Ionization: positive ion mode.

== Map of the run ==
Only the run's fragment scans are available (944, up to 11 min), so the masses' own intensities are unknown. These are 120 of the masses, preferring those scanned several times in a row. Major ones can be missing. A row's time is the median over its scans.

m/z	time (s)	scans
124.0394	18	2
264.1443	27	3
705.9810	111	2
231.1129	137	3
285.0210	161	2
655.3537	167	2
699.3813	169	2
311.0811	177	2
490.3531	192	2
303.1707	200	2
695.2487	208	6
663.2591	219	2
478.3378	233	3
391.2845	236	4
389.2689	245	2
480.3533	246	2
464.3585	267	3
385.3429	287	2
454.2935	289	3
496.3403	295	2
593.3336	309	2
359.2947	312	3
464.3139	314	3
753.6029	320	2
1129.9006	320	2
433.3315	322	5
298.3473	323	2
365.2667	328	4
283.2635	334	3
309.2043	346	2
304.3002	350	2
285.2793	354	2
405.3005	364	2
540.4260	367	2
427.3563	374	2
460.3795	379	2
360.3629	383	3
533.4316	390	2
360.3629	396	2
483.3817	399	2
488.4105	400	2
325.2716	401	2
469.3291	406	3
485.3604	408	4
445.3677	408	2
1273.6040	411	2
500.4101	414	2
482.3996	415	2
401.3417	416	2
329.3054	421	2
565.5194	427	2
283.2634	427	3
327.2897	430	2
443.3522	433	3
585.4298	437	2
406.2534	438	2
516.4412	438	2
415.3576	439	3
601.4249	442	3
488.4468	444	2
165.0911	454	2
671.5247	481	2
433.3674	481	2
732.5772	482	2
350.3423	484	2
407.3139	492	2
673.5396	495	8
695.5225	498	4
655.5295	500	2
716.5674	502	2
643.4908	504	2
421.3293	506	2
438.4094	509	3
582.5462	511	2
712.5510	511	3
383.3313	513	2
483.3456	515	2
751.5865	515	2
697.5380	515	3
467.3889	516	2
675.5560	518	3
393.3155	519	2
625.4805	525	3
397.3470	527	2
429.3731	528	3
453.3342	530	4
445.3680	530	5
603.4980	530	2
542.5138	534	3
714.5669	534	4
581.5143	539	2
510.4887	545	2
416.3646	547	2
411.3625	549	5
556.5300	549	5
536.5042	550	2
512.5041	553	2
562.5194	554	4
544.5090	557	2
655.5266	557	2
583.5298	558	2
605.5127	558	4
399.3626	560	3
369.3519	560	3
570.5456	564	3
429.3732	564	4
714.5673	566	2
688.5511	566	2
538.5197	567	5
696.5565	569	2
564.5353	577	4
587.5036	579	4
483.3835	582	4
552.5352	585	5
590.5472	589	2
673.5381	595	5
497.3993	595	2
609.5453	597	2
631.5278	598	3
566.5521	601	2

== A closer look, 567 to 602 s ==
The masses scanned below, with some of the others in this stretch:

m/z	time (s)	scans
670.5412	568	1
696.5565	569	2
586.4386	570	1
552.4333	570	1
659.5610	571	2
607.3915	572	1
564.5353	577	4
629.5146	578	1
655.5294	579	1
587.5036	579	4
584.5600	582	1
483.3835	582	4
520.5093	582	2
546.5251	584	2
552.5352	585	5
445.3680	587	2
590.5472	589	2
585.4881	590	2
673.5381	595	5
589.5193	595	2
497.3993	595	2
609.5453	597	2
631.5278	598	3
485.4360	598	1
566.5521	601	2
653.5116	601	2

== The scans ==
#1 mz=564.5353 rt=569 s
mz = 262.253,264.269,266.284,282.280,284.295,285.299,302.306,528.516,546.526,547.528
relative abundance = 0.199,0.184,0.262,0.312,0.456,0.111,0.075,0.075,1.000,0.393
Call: Ion C36H70NO3+, likely [M+H]+ of C36H69NO3; structure open. Class: Sphingolipids.
Peak formulas, by exact mass:
  546.526 C36H68NO2+
  302.306 C18H40NO2+
  284.295 C18H38NO+
  282.280 C18H36NO+
  266.284 C18H36N+
  264.269 C18H34N+
  262.253 C18H32N+

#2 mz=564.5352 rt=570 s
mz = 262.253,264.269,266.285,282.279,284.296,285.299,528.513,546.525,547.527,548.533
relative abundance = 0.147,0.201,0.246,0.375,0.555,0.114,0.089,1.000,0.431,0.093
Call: Ion C36H70NO3+, likely [M+H]+ of C36H69NO3; structure open. Class: Sphingolipids.
Peak formulas, by exact mass:
  546.525 C36H68NO2+
  528.513 C36H66NO+
  284.296 C18H38NO+
  282.279 C18H36NO+
  266.285 C18H36N+
  264.269 C18H34N+
  262.253 C18H32N+

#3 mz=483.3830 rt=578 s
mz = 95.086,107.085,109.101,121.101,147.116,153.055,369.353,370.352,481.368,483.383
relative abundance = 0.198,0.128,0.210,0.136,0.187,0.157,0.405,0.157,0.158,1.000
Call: Composition C32H51O3+; not identified further.
Peak formulas, by exact mass:
  483.383 C32H51O3+ precursor
  153.055 C8H9O3+
  147.116 C11H15+
  121.101 C9H13+
  109.101 C8H13+
  107.085 C8H11+
  95.086 C7H11+

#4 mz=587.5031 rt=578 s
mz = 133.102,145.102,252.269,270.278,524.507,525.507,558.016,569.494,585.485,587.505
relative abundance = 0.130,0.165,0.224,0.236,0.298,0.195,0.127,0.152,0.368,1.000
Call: Tentative composition C38H67O4+. This scan alone may not settle the call.

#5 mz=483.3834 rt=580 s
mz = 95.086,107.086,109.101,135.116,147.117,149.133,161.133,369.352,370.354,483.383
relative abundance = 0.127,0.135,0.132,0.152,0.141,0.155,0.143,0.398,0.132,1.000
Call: Composition C32H51O3+; not identified further.
Peak formulas, by exact mass:
  483.383 C32H51O3+ precursor
  369.352 C27H45+
  161.133 C12H17+
  149.133 C11H17+
  147.117 C11H15+
  135.116 C10H15+
  109.101 C8H13+
  107.086 C8H11+
  95.086 C7H11+

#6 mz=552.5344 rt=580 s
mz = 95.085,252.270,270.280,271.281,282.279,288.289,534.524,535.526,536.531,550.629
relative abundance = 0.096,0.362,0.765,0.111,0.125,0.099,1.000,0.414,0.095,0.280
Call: Ion C35H70NO3+, likely [M+H]+ of C35H69NO3; structure open. Class: Sphingolipids.
Peak formulas, by exact mass:
  534.524 C35H68NO2+
  288.289 C17H38NO2+
  282.279 C18H36NO+
  270.280 C17H36NO+
  252.270 C17H34N+
  95.085 C7H11+

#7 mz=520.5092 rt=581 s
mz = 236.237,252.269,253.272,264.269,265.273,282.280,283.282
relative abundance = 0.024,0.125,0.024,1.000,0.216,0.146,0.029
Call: Fragments are those of a ceramide. Mass fits Cer 18:1;O2/16:0, C34H67NO3, as [M+H-H2O]+.
Peak formulas, by exact mass:
  282.280 C18H36NO+
  264.269 C18H34N+
  252.269 C17H34N+

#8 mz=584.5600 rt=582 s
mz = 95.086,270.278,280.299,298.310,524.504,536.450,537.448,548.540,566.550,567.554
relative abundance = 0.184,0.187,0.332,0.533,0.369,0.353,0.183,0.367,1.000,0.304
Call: Probably Cer 36:0;O3, C36H73NO4, as [M+H]+.
Peak formulas, by exact mass:
  566.550 C36H72NO3+
  548.540 C36H70NO2+
  524.504 C33H66NO3+
  298.310 C19H40NO+
  280.299 C19H38N+
  270.278 C17H36NO+
  95.086 C7H11+

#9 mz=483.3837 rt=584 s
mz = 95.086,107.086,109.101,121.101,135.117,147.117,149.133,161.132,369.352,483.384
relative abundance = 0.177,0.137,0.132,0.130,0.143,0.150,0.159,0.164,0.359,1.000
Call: Composition C32H51O3+; not identified further.
Peak formulas, by exact mass:
  483.384 C32H51O3+ precursor
  369.352 C27H45+
  161.132 C12H17+
  149.133 C11H17+
  147.117 C11H15+
  135.117 C10H15+
  121.101 C9H13+
  109.101 C8H13+
  107.086 C8H11+
  95.086 C7H11+

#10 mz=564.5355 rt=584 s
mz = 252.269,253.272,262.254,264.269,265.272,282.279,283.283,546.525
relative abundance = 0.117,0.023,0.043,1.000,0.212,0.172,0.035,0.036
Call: ceramide; Cer 18:1;O2/18:1; C36H69NO3; [M+H]+.
Peak formulas, by exact mass:
  282.279 C18H36NO+
  264.269 C18H34N+
  262.254 C18H32N+
  252.269 C17H34N+

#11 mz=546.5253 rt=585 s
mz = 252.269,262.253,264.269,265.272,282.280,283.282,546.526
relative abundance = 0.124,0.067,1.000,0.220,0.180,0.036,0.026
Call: ceramide; Cer 18:1;O2/18:1; C36H69NO3; [M+H-H2O]+.
Peak formulas, by exact mass:
  546.526 C36H68NO2+ precursor
  282.280 C18H36NO+
  264.269 C18H34N+
  262.253 C18H32N+
  252.269 C17H34N+

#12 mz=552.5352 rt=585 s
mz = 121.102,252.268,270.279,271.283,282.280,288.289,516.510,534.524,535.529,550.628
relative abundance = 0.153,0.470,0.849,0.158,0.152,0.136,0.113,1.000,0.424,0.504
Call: Ion C35H70NO3+, likely [M+H]+ of C35H69NO3; structure open. Class: Sphingolipids.
Peak formulas, by exact mass:
  534.524 C35H68NO2+
  282.280 C18H36NO+
  270.279 C17H36NO+
  252.268 C17H34N+
  121.102 C9H13+

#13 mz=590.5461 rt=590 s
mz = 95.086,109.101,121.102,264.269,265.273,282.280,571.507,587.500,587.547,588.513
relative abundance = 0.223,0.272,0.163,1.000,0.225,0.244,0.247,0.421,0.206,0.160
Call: Small ions: 121.102 C9H13+, 109.101 C8H13+, 95.086 C7H11+.

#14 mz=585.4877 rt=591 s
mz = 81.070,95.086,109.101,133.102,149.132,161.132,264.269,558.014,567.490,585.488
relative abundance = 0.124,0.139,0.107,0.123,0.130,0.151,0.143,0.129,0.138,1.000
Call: Tentative composition C38H65O4+.

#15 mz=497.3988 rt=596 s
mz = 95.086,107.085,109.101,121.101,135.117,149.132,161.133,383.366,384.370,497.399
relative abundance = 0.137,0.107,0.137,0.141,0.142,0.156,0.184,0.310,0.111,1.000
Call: Small ions: 161.133 C12H17+, 135.117 C10H15+, 109.101 C8H13+, 107.085 C8H11+, 95.086 C7H11+.

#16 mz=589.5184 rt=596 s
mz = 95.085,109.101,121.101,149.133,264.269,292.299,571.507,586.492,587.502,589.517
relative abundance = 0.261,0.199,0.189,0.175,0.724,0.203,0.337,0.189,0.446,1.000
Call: Tentative composition C36H70NaO4+. This scan alone may not settle the call.
Peak formulas, by exact mass:
  589.517 C36H70NaO4+ precursor
  571.507 C36H68NaO3+
  149.133 C11H17+
  121.101 C9H13+
  109.101 C8H13+
  95.085 C7H11+

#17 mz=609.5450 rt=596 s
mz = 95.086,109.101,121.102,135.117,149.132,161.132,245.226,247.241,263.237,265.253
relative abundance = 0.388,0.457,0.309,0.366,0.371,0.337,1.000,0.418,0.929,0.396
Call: Tentative composition C38H73O5+.
Peak formulas, by exact mass:
  265.253 C18H33O+
  263.237 C18H31O+
  247.241 C18H31+
  245.226 C18H29+
  161.132 C12H17+
  149.132 C11H17+
  135.117 C10H15+
  121.102 C9H13+
  109.101 C8H13+
  95.086 C7H11+

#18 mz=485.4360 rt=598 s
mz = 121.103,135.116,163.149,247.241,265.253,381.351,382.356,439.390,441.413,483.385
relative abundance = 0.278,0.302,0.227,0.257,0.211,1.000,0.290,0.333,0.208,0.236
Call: Small ions: 163.149 C12H19+, 135.116 C10H15+.

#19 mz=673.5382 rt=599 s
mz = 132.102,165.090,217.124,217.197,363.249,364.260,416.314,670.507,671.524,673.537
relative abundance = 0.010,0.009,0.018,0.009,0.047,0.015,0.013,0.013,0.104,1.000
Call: Small ions: 132.102 C6H14NO2+.

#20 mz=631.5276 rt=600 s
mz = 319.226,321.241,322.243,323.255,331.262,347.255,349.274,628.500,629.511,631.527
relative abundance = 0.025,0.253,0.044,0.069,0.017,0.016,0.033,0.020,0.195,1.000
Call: Tentative composition C38H72NaO5+.
Peak formulas, by exact mass:
  631.527 C38H72NaO5+ precursor
  349.274 C22H37O3+
  347.255 C20H36NaO3+
  331.262 C20H36NaO2+
  323.255 C18H36NaO3+
  321.241 C18H34NaO3+
  319.226 C20H31O3+

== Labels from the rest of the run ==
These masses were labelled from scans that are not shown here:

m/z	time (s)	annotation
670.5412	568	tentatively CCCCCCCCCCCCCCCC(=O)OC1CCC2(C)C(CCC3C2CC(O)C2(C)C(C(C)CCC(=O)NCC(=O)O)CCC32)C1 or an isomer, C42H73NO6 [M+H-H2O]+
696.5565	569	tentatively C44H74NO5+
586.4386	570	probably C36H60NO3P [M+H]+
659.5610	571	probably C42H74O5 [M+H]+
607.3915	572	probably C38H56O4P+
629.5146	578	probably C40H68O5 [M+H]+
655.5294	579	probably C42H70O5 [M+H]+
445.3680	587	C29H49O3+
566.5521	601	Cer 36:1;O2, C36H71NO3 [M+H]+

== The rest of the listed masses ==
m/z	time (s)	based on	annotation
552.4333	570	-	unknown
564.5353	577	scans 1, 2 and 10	Cer 18:1;O2/18:1, C36H69NO3 [M+H]+
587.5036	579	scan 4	tentatively C38H67O4+
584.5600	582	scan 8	likely Cer 36:0;O3, C36H73NO4 [M+H]+
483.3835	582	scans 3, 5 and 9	C32H51O3+
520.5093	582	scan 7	Cer 18:1;O2/16:0, C34H67NO3 [M+H-H2O]+
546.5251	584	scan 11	Cer 18:1;O2/18:1, C36H69NO3 [M+H-H2O]+
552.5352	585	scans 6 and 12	probably C35H69NO3 [M+H]+
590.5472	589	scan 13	unknown
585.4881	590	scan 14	tentatively C38H65O4+
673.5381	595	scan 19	unknown
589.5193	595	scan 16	tentatively C36H70NaO4+
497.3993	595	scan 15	unknown
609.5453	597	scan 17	tentatively C38H73O5+
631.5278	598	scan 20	tentatively C38H72NaO5+
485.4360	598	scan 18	unknown
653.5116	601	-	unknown